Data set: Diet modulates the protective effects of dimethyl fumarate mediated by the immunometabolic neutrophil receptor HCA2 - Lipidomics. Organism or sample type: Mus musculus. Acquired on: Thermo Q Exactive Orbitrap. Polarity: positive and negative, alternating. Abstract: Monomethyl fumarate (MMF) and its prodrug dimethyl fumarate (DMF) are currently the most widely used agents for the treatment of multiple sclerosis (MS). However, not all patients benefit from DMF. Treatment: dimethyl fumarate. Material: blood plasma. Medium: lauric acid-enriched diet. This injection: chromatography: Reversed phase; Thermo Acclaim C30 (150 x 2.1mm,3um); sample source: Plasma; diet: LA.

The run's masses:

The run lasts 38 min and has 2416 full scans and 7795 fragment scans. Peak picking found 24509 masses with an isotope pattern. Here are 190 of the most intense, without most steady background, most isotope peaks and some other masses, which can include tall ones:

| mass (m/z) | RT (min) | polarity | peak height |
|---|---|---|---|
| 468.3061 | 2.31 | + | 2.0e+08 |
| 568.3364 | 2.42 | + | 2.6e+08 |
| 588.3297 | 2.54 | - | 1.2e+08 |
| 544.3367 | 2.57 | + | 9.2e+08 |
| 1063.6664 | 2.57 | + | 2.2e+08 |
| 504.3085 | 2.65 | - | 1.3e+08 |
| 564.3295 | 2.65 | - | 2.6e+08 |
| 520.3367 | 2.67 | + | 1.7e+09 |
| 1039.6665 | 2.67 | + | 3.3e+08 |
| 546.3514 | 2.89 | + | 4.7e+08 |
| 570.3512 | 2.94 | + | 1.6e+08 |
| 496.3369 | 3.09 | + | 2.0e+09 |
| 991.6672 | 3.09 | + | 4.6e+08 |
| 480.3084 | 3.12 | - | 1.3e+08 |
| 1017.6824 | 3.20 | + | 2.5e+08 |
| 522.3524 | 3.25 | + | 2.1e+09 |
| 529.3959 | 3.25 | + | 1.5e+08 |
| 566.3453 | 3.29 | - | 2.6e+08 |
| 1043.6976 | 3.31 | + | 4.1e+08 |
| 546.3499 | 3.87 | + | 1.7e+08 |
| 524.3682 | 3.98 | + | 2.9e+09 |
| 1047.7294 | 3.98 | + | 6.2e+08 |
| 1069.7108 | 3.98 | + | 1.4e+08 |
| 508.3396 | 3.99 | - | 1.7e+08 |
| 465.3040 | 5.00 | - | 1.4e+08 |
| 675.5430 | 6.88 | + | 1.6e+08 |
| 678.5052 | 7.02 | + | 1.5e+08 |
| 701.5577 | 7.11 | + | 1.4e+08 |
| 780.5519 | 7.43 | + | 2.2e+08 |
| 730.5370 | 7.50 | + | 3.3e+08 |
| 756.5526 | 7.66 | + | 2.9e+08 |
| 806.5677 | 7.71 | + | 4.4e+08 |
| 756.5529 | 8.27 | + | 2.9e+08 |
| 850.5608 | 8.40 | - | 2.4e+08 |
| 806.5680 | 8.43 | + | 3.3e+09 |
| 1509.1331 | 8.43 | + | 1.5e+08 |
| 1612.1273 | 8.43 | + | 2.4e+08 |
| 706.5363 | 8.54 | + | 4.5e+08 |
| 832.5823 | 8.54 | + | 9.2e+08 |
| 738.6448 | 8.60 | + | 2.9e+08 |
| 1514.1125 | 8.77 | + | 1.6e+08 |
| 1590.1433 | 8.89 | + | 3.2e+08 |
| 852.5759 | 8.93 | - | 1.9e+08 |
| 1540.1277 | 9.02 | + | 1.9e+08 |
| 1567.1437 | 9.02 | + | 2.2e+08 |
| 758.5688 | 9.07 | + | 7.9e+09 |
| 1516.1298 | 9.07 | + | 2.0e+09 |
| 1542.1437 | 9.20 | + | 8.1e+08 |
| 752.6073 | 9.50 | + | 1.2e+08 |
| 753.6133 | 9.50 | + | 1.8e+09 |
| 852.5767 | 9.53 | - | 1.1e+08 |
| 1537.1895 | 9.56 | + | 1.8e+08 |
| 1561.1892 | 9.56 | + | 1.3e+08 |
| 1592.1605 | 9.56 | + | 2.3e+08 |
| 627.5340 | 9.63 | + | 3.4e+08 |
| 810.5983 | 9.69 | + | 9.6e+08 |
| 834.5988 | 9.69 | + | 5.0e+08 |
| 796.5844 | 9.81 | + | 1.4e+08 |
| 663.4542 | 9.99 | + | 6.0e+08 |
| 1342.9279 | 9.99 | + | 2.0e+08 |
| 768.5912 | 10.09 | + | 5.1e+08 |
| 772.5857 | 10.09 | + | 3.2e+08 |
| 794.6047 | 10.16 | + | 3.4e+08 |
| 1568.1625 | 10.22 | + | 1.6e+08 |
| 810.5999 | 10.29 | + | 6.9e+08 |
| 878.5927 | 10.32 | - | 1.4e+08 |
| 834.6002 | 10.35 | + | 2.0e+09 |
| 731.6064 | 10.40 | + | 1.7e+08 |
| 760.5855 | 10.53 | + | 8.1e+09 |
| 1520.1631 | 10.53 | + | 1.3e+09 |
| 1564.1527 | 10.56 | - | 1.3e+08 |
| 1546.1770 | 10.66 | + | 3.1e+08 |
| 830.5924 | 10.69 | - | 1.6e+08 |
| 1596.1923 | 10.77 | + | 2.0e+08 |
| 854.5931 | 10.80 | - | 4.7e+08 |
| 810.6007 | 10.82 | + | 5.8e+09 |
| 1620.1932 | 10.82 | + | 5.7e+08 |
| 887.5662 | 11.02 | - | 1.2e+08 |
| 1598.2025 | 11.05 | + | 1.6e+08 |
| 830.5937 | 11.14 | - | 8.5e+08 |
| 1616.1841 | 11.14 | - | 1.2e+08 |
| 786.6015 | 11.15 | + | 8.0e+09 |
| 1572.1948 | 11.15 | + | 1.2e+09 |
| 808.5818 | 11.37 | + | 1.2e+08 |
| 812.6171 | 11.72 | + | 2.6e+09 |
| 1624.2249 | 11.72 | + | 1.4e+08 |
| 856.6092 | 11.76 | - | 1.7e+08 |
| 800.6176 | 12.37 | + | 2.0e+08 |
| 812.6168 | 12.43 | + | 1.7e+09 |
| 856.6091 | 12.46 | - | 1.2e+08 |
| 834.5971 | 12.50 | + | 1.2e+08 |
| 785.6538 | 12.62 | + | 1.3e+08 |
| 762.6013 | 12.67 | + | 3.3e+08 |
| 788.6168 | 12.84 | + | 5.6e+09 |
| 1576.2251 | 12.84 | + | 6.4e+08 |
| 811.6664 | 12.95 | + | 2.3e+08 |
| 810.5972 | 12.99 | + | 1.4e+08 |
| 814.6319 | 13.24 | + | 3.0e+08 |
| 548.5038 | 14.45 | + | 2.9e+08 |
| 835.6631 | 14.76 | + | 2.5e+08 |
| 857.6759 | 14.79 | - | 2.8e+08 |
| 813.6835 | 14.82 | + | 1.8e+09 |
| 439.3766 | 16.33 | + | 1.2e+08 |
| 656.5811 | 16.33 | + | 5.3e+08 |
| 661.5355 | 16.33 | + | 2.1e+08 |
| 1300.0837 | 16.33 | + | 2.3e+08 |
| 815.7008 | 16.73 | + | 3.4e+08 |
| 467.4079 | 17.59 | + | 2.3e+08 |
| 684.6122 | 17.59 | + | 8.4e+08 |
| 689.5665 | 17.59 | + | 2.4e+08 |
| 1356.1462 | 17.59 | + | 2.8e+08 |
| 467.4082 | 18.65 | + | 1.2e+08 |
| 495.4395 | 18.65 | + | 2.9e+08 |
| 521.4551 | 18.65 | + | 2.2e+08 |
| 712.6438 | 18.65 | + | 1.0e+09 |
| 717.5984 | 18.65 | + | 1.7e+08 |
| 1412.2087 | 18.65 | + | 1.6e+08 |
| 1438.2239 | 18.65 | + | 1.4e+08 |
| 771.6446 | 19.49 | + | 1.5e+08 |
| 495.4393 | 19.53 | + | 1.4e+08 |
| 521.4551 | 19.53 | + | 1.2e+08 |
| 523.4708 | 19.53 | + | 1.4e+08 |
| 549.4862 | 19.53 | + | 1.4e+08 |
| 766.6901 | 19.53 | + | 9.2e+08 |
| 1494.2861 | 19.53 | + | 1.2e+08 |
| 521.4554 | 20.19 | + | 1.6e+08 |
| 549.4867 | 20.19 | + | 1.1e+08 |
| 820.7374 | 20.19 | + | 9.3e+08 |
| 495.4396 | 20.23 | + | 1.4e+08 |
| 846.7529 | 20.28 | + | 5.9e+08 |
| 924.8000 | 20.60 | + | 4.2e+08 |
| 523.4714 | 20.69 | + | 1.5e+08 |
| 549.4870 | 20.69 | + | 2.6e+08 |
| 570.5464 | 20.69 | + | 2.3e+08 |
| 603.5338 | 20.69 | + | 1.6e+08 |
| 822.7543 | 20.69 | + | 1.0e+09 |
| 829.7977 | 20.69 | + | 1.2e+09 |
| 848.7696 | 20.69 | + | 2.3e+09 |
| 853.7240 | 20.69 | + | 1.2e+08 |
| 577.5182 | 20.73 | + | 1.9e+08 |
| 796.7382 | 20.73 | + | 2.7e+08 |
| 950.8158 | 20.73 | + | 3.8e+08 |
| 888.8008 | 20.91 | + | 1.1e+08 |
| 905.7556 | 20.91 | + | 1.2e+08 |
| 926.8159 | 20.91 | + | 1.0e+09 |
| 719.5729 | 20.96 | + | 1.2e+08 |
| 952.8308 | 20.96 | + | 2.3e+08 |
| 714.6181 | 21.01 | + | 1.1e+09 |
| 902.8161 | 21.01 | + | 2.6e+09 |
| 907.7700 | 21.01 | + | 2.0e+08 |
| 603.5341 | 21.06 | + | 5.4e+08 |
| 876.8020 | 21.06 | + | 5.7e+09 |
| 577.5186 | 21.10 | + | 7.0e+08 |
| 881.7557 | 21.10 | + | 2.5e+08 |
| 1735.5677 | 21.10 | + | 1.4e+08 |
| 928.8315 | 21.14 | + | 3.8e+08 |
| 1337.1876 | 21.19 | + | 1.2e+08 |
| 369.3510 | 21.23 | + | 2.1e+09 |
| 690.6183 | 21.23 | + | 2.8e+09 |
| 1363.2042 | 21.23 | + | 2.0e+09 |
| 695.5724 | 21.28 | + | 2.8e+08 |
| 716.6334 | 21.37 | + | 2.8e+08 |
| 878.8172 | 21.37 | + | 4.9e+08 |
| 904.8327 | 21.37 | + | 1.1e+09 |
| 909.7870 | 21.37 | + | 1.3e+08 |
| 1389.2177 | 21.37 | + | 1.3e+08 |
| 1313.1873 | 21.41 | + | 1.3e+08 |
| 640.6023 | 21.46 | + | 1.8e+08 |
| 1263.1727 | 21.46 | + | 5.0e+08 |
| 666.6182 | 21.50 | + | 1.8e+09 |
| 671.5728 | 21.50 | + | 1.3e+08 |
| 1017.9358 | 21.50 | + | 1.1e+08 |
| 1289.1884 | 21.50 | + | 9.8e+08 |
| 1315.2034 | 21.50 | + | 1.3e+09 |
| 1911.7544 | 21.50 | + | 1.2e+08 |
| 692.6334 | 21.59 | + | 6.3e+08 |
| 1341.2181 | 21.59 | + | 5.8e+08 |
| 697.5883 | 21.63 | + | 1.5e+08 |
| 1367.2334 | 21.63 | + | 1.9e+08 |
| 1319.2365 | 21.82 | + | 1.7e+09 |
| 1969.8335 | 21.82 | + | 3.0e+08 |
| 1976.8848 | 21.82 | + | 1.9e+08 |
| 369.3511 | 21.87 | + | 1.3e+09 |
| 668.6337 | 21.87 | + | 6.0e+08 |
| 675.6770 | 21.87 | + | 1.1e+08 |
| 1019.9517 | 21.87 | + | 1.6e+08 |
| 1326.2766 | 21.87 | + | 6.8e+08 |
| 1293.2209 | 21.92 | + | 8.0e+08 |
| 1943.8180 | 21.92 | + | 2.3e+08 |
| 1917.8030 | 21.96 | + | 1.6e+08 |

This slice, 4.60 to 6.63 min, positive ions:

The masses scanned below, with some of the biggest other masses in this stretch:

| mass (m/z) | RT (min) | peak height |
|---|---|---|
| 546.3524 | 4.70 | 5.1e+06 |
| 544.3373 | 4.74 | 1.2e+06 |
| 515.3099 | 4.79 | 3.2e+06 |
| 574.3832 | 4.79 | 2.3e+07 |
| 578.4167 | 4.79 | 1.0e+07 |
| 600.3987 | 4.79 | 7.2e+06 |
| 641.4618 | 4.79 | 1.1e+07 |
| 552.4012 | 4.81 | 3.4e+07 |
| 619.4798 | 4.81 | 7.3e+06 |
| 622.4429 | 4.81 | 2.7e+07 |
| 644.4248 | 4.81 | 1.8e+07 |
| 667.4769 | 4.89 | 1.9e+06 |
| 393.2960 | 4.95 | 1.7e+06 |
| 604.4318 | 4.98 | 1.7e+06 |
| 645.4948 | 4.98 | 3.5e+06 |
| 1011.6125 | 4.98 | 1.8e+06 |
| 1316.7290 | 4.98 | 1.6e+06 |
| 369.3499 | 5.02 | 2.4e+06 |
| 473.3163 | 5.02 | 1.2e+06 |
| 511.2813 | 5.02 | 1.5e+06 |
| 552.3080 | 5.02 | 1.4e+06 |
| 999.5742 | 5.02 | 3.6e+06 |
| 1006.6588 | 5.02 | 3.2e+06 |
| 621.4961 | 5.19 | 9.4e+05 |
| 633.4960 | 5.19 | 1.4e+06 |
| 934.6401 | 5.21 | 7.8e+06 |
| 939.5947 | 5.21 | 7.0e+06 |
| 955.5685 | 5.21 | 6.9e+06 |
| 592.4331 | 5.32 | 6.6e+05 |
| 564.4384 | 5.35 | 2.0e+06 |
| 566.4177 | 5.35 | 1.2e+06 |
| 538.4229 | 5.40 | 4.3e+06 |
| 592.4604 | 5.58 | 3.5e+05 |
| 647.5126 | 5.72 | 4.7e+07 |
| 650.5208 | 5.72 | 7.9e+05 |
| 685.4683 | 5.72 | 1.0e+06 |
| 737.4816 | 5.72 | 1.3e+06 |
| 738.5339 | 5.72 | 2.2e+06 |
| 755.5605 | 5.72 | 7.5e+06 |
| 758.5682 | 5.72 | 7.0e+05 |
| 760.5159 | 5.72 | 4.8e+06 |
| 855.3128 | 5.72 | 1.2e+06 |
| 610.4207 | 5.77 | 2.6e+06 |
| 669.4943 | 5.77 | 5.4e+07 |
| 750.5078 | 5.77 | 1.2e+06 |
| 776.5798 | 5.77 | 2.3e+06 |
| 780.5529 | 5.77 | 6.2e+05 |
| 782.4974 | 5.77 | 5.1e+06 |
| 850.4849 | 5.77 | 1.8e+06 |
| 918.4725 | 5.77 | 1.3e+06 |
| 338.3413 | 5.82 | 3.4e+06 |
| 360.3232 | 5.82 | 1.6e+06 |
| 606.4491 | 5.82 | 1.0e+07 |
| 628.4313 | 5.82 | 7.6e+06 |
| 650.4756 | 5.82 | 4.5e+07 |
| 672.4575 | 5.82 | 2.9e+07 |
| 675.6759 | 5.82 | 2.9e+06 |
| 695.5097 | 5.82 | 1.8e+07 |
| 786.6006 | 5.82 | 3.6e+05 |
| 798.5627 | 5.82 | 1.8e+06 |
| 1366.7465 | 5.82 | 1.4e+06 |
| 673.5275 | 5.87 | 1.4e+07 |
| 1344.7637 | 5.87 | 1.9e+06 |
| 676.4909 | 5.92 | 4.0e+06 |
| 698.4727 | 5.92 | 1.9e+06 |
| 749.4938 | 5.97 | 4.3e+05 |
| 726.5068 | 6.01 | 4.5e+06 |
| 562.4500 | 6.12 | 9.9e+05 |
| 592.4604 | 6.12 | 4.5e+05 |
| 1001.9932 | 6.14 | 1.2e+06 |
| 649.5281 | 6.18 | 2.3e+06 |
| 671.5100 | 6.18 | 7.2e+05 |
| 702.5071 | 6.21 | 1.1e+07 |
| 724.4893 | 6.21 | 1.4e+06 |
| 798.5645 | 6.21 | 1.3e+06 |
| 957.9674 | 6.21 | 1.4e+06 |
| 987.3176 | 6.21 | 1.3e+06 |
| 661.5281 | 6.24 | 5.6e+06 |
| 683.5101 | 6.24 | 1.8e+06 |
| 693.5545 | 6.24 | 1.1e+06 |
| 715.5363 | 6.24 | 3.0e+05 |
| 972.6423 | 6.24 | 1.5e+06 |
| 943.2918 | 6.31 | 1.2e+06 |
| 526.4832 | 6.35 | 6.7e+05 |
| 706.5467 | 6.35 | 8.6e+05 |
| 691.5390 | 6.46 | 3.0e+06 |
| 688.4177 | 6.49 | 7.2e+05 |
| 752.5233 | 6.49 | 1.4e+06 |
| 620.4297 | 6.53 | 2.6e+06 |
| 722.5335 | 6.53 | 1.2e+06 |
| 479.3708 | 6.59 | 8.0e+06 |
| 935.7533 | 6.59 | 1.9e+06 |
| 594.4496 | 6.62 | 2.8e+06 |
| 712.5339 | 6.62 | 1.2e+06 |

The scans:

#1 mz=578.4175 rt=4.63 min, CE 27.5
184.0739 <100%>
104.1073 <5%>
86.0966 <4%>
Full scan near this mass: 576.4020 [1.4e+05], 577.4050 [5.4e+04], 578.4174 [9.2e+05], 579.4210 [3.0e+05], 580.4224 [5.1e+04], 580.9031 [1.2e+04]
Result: Level 3: LPC 22:1 | C30H60NO7P | [M+H]+.
Annotated peaks: 104.1073 C5H14NO+; 184.0739 C5H15NO4P+

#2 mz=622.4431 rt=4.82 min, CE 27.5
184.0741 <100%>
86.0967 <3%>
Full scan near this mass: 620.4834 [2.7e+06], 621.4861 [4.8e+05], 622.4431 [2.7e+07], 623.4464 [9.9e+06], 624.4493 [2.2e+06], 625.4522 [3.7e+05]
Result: Ion formula C32H65NO8P+; adduct and structure open. (p = 1.00).
Annotated peaks: 184.0741 C5H15NO4P+

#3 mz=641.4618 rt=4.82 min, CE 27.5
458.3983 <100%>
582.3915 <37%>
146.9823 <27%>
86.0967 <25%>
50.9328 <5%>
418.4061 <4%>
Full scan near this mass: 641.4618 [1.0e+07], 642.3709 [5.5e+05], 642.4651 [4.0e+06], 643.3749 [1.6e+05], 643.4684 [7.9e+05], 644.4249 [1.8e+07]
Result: Likely formula C33H67N2O6P ([M+Na]+, ion C33H67N2NaO6P+). (p = 0.98).
Annotated peaks: 86.0967 C5H12N+; 146.9823 C2H5NaO4P+; 582.3915 C30H58NNaO6P+ (C3H9N lost)

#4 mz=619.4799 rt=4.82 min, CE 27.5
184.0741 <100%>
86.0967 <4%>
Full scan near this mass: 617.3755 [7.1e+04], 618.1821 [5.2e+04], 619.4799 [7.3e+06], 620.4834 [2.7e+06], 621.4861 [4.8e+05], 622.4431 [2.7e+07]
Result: Elutes with scan 3, and together they fit one molecule, C33H67N2O6P, as [M+Na]+ there and [M+H]+ here. Lipid SM 28:1;O2 (C33H67N2O6P, [M+H]+); chains and positions are not fixed. (p = 1.00).
Annotated peaks: 184.0741 C5H15NO4P+

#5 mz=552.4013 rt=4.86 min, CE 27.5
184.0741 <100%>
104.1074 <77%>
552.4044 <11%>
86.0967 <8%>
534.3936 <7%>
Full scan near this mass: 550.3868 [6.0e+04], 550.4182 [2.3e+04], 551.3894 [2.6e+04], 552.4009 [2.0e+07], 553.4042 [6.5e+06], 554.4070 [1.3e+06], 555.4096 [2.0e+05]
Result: LPC 20:0, C28H58NO7P, [M+H]+; lysophosphatidylcholine by its class-specific fragments.
Annotated peaks: 86.0967 C5H12N+; 104.1074 C5H14NO+; 184.0741 C5H15NO4P+; 534.3936 C28H57NO6P+ (H2O lost); 552.4044 C28H59NO7P+ precursor

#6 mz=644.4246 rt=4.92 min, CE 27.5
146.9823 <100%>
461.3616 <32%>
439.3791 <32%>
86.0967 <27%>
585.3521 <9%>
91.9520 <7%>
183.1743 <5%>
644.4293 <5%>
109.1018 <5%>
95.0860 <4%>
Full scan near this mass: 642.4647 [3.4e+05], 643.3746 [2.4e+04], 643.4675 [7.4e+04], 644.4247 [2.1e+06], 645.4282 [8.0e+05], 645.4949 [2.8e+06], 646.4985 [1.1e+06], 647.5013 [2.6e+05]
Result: Tentatively the lipid PC 24:0 (C32H64NO8P, [M+Na]+). (p = 0.52).
Annotated peaks: 86.0967 C5H12N+; 95.0860 C7H11+; 109.1018 C8H13+; 146.9823 C2H5NaO4P+; 183.1743 C12H23O+; 585.3521 C29H55NaO8P+ (C3H9N lost); 644.4293 C32H64NNaO8P+ precursor

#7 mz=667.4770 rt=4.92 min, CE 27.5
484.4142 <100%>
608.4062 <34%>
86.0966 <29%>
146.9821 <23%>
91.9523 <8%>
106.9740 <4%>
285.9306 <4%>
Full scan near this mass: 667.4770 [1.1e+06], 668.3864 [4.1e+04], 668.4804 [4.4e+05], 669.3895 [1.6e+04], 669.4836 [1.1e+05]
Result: Lipid SM 30:2;O2 (C35H69N2O6P, [M+Na]+); chains and positions are not fixed. (p = 1.00).
Annotated peaks: 86.0966 C5H12N+; 146.9821 C2H5NaO4P+; 608.4062 C32H60NNaO6P+ (C3H9N lost)

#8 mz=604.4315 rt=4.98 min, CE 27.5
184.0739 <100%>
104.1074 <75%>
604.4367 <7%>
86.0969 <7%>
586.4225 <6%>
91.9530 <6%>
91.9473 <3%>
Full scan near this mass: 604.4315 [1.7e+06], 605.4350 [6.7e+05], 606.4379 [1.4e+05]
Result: Level 3: LPC 24:2 | C32H62NO7P | [M+H]+.
Annotated peaks: 86.0969 C5H12N+; 104.1074 C5H14NO+; 184.0739 C5H15NO4P+; 586.4225 C32H61NO6P+ (H2O lost); 604.4367 C32H63NO7P+ precursor

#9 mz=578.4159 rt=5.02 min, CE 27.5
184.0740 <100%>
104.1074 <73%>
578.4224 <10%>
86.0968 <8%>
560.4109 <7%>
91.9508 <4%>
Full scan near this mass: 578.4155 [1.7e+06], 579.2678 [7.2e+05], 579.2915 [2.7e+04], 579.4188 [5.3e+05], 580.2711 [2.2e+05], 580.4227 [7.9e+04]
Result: lysophosphatidylcholine; LPC 22:1; C30H60NO7P; [M+H]+.
Annotated peaks: 86.0968 C5H12N+; 104.1074 C5H14NO+; 184.0740 C5H15NO4P+; 560.4109 C30H59NO6P+ (H2O lost); 578.4224 C30H61NO7P+ precursor

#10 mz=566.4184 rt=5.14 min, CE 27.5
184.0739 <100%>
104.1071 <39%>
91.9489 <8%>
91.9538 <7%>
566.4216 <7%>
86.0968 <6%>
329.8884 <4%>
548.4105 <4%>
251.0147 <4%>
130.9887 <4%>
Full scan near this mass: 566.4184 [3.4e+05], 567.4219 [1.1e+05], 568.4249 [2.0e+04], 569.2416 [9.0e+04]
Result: Lipid: LPC 21:0 (C29H60NO7P, [M+H]+).
Annotated peaks: 86.0968 C5H12N+; 104.1071 C5H14NO+; 184.0739 C5H15NO4P+; 548.4105 C29H59NO6P+ (H2O lost); 566.4216 C29H61NO7P+ precursor

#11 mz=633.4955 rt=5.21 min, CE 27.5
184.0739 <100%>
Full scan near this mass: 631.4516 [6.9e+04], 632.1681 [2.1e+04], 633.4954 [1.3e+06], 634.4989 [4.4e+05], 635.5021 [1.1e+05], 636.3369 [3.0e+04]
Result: Fragments are those of a sphingomyelin. Mass fits SM 29:1;O2, C34H69N2O6P, as [M+H]+.
Annotated peaks: 184.0739 C5H15NO4P+

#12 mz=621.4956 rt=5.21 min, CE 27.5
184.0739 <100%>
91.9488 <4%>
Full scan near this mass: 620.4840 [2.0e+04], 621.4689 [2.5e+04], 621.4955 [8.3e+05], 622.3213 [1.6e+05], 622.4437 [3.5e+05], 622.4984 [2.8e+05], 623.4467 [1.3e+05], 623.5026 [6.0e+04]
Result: sphingomyelin; SM 28:0;O2; C33H69N2O6P; [M+H]+.
Annotated peaks: 184.0739 C5H15NO4P+

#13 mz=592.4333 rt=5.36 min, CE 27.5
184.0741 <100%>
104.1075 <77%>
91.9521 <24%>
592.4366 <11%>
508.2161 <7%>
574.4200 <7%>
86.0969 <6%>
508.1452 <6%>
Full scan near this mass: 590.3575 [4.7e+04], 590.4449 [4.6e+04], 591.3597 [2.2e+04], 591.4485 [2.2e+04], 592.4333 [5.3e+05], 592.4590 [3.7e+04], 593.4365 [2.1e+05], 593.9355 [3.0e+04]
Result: Lipid: LPC 23:1 (C31H62NO7P, [M+H]+).
Annotated peaks: 86.0969 C5H12N+; 104.1075 C5H14NO+; 184.0741 C5H15NO4P+; 574.4200 C31H61NO6P+ (H2O lost); 592.4366 C31H63NO7P+ precursor

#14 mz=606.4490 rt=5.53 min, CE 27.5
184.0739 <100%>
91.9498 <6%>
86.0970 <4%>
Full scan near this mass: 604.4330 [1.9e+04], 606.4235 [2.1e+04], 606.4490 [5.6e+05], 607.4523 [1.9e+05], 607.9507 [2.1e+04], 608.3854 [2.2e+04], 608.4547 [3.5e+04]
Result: Lipid: LPC 24:1 (C32H64NO7P, [M+H]+).
Annotated peaks: 184.0739 C5H15NO4P+

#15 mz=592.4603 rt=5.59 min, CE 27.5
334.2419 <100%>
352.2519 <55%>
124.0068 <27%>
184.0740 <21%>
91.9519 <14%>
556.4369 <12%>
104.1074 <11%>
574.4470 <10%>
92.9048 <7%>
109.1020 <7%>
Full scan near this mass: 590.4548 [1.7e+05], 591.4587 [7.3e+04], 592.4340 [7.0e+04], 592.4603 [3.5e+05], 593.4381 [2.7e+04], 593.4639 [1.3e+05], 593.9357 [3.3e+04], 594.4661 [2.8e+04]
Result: Likely formula C32H65NO6S ([M+H]+, ion C32H66NO6S+). (p = 0.91).
Candidates for C32H65NO6S [M+H]+, with the chance of each: CC(C)CCCCCCCCCCCC(O)C(CS(=O)(=O)O)NC(=O)C(O)CCCCCCCCCCC(C)C, p=0.23; CCCCCCCCCCCCCCC(O)C(CS(=O)(=O)O)NC(=O)C(O)CCCCCCCCCCCCC, p=0.03; other, p=0.74
Annotated peaks: 104.1074 C5H14NO+; 109.1020 C8H13+; 124.0068 C2H6NO3S+; 334.2419 C17H36NO3S+; 352.2519 C17H38NO4S+; 556.4369 C32H62NO4S+ (2 H2O lost); 574.4470 C32H64NO5S+ (H2O lost)

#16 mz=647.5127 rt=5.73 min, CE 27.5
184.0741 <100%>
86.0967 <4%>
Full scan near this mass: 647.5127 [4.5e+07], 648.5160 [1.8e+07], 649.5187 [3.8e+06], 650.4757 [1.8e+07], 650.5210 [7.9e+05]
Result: [M+H]+ of SM 30:1;O2, C35H71N2O6P (rule-based lipid annotation).
Annotated peaks: 184.0741 C5H15NO4P+

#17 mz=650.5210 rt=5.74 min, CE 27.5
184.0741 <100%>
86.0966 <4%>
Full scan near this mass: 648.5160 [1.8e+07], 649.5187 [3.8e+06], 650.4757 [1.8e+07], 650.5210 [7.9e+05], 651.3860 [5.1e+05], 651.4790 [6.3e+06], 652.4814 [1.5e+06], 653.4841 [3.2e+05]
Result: Tentatively the lipid SM 29:1;O2 (C34H69N2O6P, [M+NH4]+). (p = 0.56) The spectrum may be mixed.
Annotated peaks: 184.0741 C5H15NO4P+

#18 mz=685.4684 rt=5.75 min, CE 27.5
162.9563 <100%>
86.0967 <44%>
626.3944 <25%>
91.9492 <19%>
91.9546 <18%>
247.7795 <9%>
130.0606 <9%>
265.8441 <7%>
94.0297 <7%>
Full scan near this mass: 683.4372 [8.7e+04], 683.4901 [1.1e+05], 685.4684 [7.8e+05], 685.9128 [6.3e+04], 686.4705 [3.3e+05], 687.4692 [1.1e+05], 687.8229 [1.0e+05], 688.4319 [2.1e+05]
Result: Comes out with scan 16, and the two masses fit one molecule, C35H71N2O6P, as [M+H]+ there and [M+K]+ here. Lipid SM 30:1;O2 (C35H71N2O6P, [M+K]+); chains and positions are not fixed. Another ion of the same compound would help confirm this. (p = 0.93).
Annotated peaks: 86.0967 C5H12N+; 94.0297 C5H4NO+; 162.9563 C2H5KO4P+; 626.3944 C32H62KNO6P+ (C3H9N lost)

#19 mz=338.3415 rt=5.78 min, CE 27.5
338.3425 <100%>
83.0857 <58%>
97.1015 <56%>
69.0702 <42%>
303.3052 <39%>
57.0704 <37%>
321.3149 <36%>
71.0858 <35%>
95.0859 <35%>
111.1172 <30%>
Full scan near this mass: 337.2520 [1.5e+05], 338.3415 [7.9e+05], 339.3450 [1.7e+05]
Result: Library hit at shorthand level: FA 22:1 amide | C22H43NO | [M+H]+.
Annotated peaks: 57.0704 C4H9+; 69.0702 C5H9+; 71.0858 C5H11+; 83.0857 C6H11+; 95.0859 C7H11+; 97.1015 C7H13+; 111.1172 C8H15+; 303.3052 C22H39+ (H2O + NH3 lost); 321.3149 C22H41O+ (NH3 lost); 338.3425 C22H44NO+ precursor

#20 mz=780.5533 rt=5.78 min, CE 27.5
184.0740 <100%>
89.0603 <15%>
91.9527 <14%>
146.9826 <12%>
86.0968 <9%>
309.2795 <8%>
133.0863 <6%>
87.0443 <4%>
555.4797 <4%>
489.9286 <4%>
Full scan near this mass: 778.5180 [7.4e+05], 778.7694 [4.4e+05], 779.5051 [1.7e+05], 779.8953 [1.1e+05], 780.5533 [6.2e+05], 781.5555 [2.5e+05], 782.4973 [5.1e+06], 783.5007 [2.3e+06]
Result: Ion formula C42H80NNaO8P+; adduct and structure open. (p = 0.97). Class: Glycerophospholipids. Another ion of the same compound would help confirm this.
Annotated peaks: 86.0968 C5H12N+; 146.9826 C2H5NaO4P+

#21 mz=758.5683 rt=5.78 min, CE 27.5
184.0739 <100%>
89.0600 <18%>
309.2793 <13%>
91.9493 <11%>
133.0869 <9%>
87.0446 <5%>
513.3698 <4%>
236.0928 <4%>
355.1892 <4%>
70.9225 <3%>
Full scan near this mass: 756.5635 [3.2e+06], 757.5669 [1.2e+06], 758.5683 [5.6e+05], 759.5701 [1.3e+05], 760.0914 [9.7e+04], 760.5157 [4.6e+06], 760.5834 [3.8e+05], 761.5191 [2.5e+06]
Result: Fragments are those of a phosphatidylcholine. Mass fits PC 34:2, C42H80NO8P, as [M+H]+.
Annotated peaks: 87.0446 C4H7O2+; 184.0739 C5H15NO4P+; 236.0928 C12H14NO4+; 309.2793 C20H37O2+; 513.3698 C29H54O5P+

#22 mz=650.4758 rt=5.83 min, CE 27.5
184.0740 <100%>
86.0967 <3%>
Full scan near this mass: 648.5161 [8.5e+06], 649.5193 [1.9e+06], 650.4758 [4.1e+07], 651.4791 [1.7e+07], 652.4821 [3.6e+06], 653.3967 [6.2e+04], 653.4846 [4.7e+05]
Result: Ion formula C34H69NO8P+; adduct and structure open. (p = 1.00). Class: Glycerophospholipids.
Annotated peaks: 184.0740 C5H15NO4P+

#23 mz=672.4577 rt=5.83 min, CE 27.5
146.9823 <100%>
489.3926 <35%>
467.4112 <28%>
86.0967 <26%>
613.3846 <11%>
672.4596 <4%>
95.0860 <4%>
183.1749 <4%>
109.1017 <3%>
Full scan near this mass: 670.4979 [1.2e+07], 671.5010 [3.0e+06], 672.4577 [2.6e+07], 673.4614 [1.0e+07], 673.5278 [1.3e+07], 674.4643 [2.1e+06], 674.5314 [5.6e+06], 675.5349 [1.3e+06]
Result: Lipid PC 26:0 (C34H68NO8P, [M+Na]+); chains and positions are not fixed. (p = 0.93).
Annotated peaks: 86.0967 C5H12N+; 95.0860 C7H11+; 146.9823 C2H5NaO4P+; 613.3846 C31H59NaO8P+ (C3H9N lost); 672.4596 C34H68NNaO8P+ precursor

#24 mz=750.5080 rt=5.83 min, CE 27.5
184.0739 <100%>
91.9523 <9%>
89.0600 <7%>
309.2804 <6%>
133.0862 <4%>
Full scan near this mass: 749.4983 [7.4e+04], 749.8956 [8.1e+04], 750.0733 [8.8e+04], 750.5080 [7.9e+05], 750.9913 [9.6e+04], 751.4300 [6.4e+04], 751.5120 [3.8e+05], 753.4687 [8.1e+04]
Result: Lipid: PC 34:6 (C42H72NO8P, [M+H]+). Sum composition; the individual chains are not resolved.
Annotated peaks: 184.0739 C5H15NO4P+; 309.2804 C20H37O2+

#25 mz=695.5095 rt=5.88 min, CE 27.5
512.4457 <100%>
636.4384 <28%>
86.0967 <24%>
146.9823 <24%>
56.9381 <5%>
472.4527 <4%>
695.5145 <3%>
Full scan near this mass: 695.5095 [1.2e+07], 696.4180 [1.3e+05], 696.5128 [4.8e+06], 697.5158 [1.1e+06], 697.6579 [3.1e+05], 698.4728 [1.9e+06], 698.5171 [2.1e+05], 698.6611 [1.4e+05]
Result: Likely formula C37H73N2O6P ([M+Na]+, ion C37H73N2NaO6P+). (p = 0.99).
Annotated peaks: 86.0967 C5H12N+; 146.9823 C2H5NaO4P+; 636.4384 C34H64NNaO6P+ (C3H9N lost); 695.5145 C37H73N2NaO6P+ precursor

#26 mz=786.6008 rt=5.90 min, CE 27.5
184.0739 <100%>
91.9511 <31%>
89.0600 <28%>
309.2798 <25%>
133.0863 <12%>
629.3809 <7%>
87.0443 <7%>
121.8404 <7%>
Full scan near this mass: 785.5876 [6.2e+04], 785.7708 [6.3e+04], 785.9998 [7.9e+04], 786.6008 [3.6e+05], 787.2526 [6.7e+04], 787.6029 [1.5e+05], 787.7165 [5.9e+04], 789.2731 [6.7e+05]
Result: Level 3: PC 36:2 | C44H84NO8P | [M+H]+.
Annotated peaks: 87.0443 C4H7O2+; 184.0739 C5H15NO4P+; 309.2798 C20H37O2+

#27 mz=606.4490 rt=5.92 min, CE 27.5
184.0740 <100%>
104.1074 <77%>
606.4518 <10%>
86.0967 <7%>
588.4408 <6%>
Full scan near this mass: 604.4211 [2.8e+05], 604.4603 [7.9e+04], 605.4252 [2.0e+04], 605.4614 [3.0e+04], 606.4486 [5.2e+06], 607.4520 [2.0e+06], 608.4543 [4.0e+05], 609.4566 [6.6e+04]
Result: Lipid: LPC 24:1 (C32H64NO7P, [M+H]+).
Annotated peaks: 86.0967 C5H12N+; 104.1074 C5H14NO+; 184.0740 C5H15NO4P+; 588.4408 C32H63NO6P+ (H2O lost); 606.4518 C32H65NO7P+ precursor

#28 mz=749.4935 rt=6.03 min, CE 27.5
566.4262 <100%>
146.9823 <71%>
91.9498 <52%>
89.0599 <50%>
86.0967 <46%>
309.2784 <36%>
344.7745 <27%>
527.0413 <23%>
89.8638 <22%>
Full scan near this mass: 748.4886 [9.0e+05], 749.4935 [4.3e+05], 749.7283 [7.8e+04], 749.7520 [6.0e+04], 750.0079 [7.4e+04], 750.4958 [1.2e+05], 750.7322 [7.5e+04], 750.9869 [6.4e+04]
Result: Likely the lipid PC 32:4 (C40H72NO8P, [M+Na]+). The selected precursor is its M+1 isotope peak. (p = 0.86)

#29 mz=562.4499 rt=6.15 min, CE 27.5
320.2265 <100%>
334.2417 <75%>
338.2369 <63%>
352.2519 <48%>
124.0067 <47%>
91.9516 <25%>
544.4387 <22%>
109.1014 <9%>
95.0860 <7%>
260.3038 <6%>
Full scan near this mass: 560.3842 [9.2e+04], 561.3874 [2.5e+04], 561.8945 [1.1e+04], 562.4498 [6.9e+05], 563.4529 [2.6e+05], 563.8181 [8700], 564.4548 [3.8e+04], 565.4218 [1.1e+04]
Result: Likely formula C31H63NO5S ([M+H]+, ion C31H64NO5S+). (p = 0.97). Class: Fatty Acyls.
Candidates for C31H63NO5S [M+H]+, with the chance of each: 3-hydroxy-2-(tetradecanoylamino)heptadecane-1-sulfonic acid, CCCCCCCCCCCCCCC(O)C(CS(=O)(=O)O)NC(=O)CCCCCCCCCCCCC, p=0.25; 3-hydroxy-2-(pentadecanoylamino)hexadecane-1-sulfonic acid, CCCCCCCCCCCCCCC(=O)NC(CS(=O)(=O)O)C(O)CCCCCCCCCCCCC, p=0.16; other, p=0.59
Annotated peaks: 95.0860 C7H11+; 109.1014 C8H13+; 124.0067 C2H6NO3S+; 320.2265 C16H34NO3S+; 334.2417 C17H36NO3S+; 338.2369 C16H36NO4S+; 352.2519 C17H38NO4S+; 544.4387 C31H62NO4S+ (H2O lost)

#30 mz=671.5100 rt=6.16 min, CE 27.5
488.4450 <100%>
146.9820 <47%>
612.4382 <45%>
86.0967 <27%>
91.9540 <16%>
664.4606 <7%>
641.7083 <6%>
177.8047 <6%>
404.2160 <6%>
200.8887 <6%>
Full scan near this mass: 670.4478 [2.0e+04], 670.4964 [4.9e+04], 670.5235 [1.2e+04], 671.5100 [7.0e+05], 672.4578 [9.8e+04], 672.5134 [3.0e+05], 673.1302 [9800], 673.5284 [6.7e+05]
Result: Likely formula C35H73N2O6P ([M+Na]+, ion C35H73N2NaO6P+). (p = 0.95).
Annotated peaks: 86.0967 C5H12N+; 146.9820 C2H5NaO4P+; 404.2160 C17H36NNaO6P+; 612.4382 C32H64NNaO6P+ (C3H9N lost)

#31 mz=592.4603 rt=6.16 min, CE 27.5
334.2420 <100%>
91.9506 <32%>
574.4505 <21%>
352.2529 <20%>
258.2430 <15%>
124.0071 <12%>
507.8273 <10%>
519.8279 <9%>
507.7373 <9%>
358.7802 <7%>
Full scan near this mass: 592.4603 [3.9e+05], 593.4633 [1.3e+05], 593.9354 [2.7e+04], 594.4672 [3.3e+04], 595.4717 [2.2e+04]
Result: [M+H]+ of C32H65NO6S; a weak lead is CC(C)CCCCCCCCCCCC(O)C(CS(=O)(=O)O)NC(=O)C(O)CCCCCCCCCCC(C)C or something close to it. (p = 0.52).
Candidates for C32H65NO6S [M+H]+, with the chance of each: CC(C)CCCCCCCCCCCC(O)C(CS(=O)(=O)O)NC(=O)C(O)CCCCCCCCCCC(C)C, p=0.40; CCCCCCCCCCCCCCC(O)C(CS(=O)(=O)O)NC(=O)C(O)CCCCCCCCCCCCC, p=0.10; other, p=0.50
Annotated peaks: 124.0071 C2H6NO3S+; 258.2430 C15H32NO2+; 334.2420 C17H36NO3S+; 352.2529 C17H38NO4S+; 574.4505 C32H64NO5S+ (H2O lost)

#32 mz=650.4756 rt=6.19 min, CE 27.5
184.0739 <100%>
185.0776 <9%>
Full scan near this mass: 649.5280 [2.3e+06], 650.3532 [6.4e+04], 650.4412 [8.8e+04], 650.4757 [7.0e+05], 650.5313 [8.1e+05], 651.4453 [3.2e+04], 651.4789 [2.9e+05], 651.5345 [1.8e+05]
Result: This mass peaks at the same time as that of scan 23, and together they fit one molecule, C34H68NO8P, as [M+Na]+ there and [M+H]+ here. Lipid PC 26:0 (C34H68NO8P, [M+H]+); chains and positions are not fixed. (p = 0.98).
Annotated peaks: 184.0739 C5H15NO4P+

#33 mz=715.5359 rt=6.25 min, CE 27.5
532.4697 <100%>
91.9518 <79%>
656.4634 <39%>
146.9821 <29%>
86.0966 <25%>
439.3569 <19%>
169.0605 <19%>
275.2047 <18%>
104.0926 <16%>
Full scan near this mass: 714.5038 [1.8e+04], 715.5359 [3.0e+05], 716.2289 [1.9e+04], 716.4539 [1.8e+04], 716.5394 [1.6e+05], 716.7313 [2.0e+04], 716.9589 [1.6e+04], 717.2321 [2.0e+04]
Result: Likely formula C37H77N2O7P ([M+Na]+, ion C37H77N2NaO7P+). (p = 0.93).
Annotated peaks: 86.0966 C5H12N+; 146.9821 C2H5NaO4P+; 169.0605 C7H9N2O3+; 656.4634 C34H68NNaO7P+ (C3H9N lost)

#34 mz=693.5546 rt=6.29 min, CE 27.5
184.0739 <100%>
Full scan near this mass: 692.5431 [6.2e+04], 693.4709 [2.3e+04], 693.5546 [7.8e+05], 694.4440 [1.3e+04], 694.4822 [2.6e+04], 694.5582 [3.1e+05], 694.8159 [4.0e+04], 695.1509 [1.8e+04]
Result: Comes out with scan 33, and the two masses fit one molecule, C37H77N2O7P, as [M+Na]+ there and [M+H]+ here. Likely the lipid SM 32:0;O3 (C37H77N2O7P, [M+H]+). (p = 0.72).
Annotated peaks: 184.0739 C5H15NO4P+

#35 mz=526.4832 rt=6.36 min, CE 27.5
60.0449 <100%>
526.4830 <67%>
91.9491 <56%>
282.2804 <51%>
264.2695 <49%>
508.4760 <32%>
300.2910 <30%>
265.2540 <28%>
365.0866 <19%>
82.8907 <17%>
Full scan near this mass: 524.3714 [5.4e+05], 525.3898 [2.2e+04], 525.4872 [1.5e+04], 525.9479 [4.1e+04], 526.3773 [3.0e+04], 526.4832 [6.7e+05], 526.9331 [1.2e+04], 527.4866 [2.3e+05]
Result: Likely formula C32H65NO5 ([M+H-H2O]+, ion C32H64NO4+). (p = 0.92).
Annotated peaks: 60.0449 C2H6NO+; 264.2695 C18H34N+; 265.2540 C18H33O+; 282.2804 C18H36NO+; 300.2910 C18H38NO2+; 508.4760 C32H62NO3+ (H2O lost); 526.4830 C32H64NO4+ precursor

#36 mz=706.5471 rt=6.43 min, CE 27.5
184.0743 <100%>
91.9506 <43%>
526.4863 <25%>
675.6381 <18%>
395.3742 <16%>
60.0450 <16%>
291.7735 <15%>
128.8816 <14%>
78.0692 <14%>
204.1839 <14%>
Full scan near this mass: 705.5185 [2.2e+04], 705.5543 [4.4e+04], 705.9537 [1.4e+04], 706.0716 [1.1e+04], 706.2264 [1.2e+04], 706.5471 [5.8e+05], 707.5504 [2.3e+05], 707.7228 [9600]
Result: Precursor loses C6H12O6 to 526.4863. By mass alone: 60.0450 C2H6NO+. Formula: undetermined. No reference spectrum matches.

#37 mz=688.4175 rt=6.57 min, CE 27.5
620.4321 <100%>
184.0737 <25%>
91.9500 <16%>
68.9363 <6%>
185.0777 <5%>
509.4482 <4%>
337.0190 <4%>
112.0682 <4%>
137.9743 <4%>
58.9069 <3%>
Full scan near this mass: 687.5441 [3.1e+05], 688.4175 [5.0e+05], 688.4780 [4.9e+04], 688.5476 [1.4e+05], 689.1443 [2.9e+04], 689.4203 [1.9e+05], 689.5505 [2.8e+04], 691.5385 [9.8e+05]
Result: Tentatively the lipid PS 29:3 (C35H62NO10P, [M+H]+). (p = 0.59).
Annotated peaks: 184.0737 C5H15NO4P+

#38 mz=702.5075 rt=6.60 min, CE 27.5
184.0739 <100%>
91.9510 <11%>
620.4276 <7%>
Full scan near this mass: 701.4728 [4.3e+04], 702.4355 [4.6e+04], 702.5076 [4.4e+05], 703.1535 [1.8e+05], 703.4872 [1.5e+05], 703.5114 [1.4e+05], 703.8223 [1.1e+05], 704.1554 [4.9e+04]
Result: Likely the lipid PC 30:2 (C38H72NO8P, [M+H]+). (p = 0.85).
Annotated peaks: 184.0739 C5H15NO4P+; 620.4276 C32H63NO8P+ (C6H10 lost)

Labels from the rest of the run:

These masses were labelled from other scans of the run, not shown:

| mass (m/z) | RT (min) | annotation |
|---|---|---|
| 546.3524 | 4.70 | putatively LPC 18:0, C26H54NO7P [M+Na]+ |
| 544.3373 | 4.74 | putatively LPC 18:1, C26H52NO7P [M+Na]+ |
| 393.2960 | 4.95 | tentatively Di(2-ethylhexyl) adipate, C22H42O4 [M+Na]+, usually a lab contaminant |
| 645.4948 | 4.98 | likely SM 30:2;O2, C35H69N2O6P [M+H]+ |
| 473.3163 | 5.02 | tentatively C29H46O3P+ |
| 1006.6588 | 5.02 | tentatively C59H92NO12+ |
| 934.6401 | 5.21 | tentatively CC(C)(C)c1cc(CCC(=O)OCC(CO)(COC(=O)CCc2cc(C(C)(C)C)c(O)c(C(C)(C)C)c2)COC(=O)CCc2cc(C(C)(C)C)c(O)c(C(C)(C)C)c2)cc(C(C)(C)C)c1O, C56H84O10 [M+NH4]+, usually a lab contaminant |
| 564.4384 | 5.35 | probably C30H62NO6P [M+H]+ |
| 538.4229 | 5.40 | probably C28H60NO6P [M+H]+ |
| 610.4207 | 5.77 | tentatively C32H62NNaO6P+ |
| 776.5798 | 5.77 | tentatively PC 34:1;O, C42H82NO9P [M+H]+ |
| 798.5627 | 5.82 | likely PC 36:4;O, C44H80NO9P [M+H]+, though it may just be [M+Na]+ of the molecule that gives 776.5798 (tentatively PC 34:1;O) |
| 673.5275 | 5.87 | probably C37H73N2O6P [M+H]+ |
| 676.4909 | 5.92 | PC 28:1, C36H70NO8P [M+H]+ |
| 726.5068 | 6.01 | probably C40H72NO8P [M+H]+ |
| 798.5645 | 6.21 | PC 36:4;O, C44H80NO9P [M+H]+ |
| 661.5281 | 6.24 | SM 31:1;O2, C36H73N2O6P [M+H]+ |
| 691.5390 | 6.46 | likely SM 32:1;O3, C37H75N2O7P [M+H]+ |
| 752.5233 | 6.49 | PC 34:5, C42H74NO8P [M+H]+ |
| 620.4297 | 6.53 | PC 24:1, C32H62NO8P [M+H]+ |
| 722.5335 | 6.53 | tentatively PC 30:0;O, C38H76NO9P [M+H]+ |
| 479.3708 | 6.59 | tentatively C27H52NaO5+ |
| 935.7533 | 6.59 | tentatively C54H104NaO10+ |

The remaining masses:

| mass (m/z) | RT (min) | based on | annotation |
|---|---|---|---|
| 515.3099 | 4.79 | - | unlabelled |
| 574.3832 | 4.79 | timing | probably [M+Na]+ of the molecule that gives 552.4012 (LPC 20:0) |
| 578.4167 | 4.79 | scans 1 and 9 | LPC 22:1, C30H60NO7P [M+H]+ |
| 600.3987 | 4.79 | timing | probably [M+Na]+ of the molecule that gives 578.4167 (LPC 22:1) |
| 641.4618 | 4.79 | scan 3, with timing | probably [M+Na]+ of the molecule that gives 619.4798 (SM 28:1;O2) |
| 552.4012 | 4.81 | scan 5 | LPC 20:0, C28H58NO7P [M+H]+ |
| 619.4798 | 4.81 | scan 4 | SM 28:1;O2, C33H67N2O6P [M+H]+ |
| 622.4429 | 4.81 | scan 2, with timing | probably [M+H]+ of the molecule that gives 644.4248 (tentatively PC 24:0) |
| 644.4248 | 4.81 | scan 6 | tentatively PC 24:0, C32H64NO8P [M+Na]+ |
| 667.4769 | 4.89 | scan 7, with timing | probably [M+Na]+ of the molecule that gives 645.4948 (likely SM 30:2;O2) |
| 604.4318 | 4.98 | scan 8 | LPC 24:2, C32H62NO7P [M+H]+ |
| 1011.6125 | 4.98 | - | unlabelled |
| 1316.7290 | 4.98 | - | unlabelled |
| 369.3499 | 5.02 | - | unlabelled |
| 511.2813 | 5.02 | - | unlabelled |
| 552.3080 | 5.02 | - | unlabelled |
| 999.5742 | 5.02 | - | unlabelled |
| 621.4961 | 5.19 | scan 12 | SM 28:0;O2, C33H69N2O6P [M+H]+ |
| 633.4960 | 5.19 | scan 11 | SM 29:1;O2, C34H69N2O6P [M+H]+ |
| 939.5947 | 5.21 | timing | probably [M+Na]+ of the molecule that gives 934.6401 (C56H84O10), usually a lab contaminant |
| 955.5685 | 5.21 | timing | probably [M+K]+ of the molecule that gives 934.6401 (C56H84O10), usually a lab contaminant |
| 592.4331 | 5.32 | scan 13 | LPC 23:1, C31H62NO7P [M+H]+ |
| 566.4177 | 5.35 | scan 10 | LPC 21:0, C29H60NO7P [M+H]+ |
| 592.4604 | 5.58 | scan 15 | probably C32H65NO6S [M+H]+ |
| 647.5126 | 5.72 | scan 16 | SM 30:1;O2, C35H71N2O6P [M+H]+ |
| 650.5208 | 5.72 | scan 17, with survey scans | probably an isotope peak of 647.5126, and not the ion that its scan alone suggests |
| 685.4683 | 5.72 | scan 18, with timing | probably [M+K]+ of the molecule that gives 647.5126 (SM 30:1;O2) |
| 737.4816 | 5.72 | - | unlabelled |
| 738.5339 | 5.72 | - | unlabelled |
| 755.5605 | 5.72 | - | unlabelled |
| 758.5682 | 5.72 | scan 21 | PC 34:2, C42H80NO8P [M+H]+ |
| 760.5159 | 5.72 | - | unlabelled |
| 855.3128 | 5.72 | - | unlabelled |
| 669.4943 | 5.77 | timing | probably [M+Na]+ of the molecule that gives 647.5126 (SM 30:1;O2) |
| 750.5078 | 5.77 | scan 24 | PC 34:6, C42H72NO8P [M+H]+ |
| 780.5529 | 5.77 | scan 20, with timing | probably [M+Na]+ of the molecule that gives 758.5682 (PC 34:2) |
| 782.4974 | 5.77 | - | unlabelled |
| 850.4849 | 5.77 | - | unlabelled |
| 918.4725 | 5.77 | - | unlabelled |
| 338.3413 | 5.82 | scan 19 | putatively FA 22:1 amide, C22H43NO [M+H]+, usually a lab contaminant |
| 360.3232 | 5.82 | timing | probably [M+Na]+ of the molecule that gives 338.3413 (putatively FA 22:1 amide), usually a lab contaminant |
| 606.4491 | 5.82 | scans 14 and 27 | LPC 24:1, C32H64NO7P [M+H]+ |
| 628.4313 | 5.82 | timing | probably [M+Na]+ of the molecule that gives 606.4491 (LPC 24:1) |
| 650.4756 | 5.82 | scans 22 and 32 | PC 26:0, C34H68NO8P [M+H]+ |
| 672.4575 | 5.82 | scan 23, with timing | probably [M+Na]+ of the molecule that gives 650.4756 (PC 26:0) |
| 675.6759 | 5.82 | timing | probably [2M+H]+ of the molecule that gives 338.3413 (putatively FA 22:1 amide), usually a lab contaminant |
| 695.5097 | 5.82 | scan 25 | probably C37H73N2O6P [M+Na]+ |
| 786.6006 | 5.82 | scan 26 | PC 36:2, C44H84NO8P [M+H]+ |
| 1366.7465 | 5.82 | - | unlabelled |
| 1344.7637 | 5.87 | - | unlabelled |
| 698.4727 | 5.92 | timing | probably [M+Na]+ of the molecule that gives 676.4909 (PC 28:1) |
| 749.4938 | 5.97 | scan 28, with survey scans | probably an isotope peak of 748.4885 |
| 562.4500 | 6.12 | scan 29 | probably C31H63NO5S [M+H]+ |
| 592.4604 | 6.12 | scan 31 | tentatively CC(C)CCCCCCCCCCCC(O)C(CS(=O)(=O)O)NC(=O)C(O)CCCCCCCCCCC(C)C or an isomer, C32H65NO6S [M+H]+ |
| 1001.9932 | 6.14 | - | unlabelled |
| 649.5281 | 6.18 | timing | probably [M+H]+ of the molecule that gives 671.5100 (C35H73N2O6P) |
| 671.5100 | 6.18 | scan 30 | probably C35H73N2O6P [M+Na]+ |
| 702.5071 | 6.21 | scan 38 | likely PC 30:2, C38H72NO8P [M+H]+ |
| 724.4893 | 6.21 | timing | probably [M+Na]+ of the molecule that gives 702.5071 (likely PC 30:2) |
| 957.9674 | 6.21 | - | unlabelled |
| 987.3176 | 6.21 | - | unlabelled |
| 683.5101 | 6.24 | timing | probably [M+Na]+ of the molecule that gives 661.5281 (SM 31:1;O2) |
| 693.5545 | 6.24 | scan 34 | likely SM 32:0;O3, C37H77N2O7P [M+H]+ |
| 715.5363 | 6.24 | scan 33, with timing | probably [M+Na]+ of the molecule that gives 693.5545 (likely SM 32:0;O3) |
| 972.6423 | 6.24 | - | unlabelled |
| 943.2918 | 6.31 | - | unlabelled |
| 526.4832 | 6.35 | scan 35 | probably C32H65NO5 [M+H-H2O]+ |
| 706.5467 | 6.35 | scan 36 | unlabelled |
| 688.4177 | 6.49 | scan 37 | tentatively PS 29:3, C35H62NO10P [M+H]+ |
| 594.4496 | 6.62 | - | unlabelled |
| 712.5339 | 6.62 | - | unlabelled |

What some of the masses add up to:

- At 4.79 min, 2 masses probably come from one molecule, LPC 22:1 (C30H60NO7P): 578.4167 [M+H]+ and 600.3987 [M+Na]+.
- At 4.81 min, 2 masses probably come from one molecule, LPC 20:0 (C28H58NO7P): 552.4012 [M+H]+ and 574.3832 [M+Na]+.
- At 4.81 min, 2 masses probably come from one molecule, SM 28:1;O2 (C33H67N2O6P): 619.4798 [M+H]+ and 641.4618 [M+Na]+.
- At 4.81 min, 2 masses probably come from one molecule, tentatively PC 24:0 (C32H64NO8P): 644.4248 [M+Na]+ and 622.4429 [M+H]+.
- At 4.98 min, 2 masses probably come from one molecule, likely SM 30:2;O2 (C35H69N2O6P): 645.4948 [M+H]+ and 667.4769 [M+Na]+.
- At 5.21 min, 3 masses probably come from one molecule, tentatively CC(C)(C)c1cc(CCC(=O)OCC(CO)(COC(=O)CCc2cc(C(C)(C)C)c(O)c(C(C)(C)C)c2)COC(=O)CCc2cc(C(C)(C)C)c(O)c(C(C)(C)C)c2)cc(C(C)(C)C)c1O (C56H84O10), usually a lab contaminant: 934.6401 [M+NH4]+, 939.5947 [M+Na]+ and 955.5685 [M+K]+.
- At 5.72 min, 3 masses probably come from one molecule, SM 30:1;O2 (C35H71N2O6P): 647.5126 [M+H]+, 669.4943 [M+Na]+ and 685.4683 [M+K]+.
- At 5.72 min, 2 masses probably come from one molecule, PC 34:2 (C42H80NO8P): 758.5682 [M+H]+ and 780.5529 [M+Na]+.
- At 5.82 min, 2 masses probably come from one molecule, PC 26:0 (C34H68NO8P): 650.4756 [M+H]+ and 672.4575 [M+Na]+.
- At 5.82 min, 2 masses probably come from one molecule, LPC 24:1 (C32H64NO7P): 606.4491 [M+H]+ and 628.4313 [M+Na]+.
- At 5.82 min, 3 masses probably come from one molecule, putatively FA 22:1 amide (C22H43NO), usually a lab contaminant: 338.3413 [M+H]+, 360.3232 [M+Na]+ and 675.6759 [2M+H]+.
- At 5.92 min, 2 masses probably come from one molecule, PC 28:1 (C36H70NO8P): 676.4909 [M+H]+ and 698.4727 [M+Na]+.
- At 6.18 min, 2 masses probably come from one molecule, C35H73N2O6P: 671.5100 [M+Na]+ and 649.5281 [M+H]+.
- At 6.21 min, 2 masses probably come from one molecule, likely PC 30:2 (C38H72NO8P): 702.5071 [M+H]+ and 724.4893 [M+Na]+.
- At 6.24 min, 2 masses probably come from one molecule, likely SM 32:0;O3 (C37H77N2O7P): 693.5545 [M+H]+ and 715.5363 [M+Na]+.
- At 6.24 min, 2 masses probably come from one molecule, SM 31:1;O2 (C36H73N2O6P): 661.5281 [M+H]+ and 683.5101 [M+Na]+.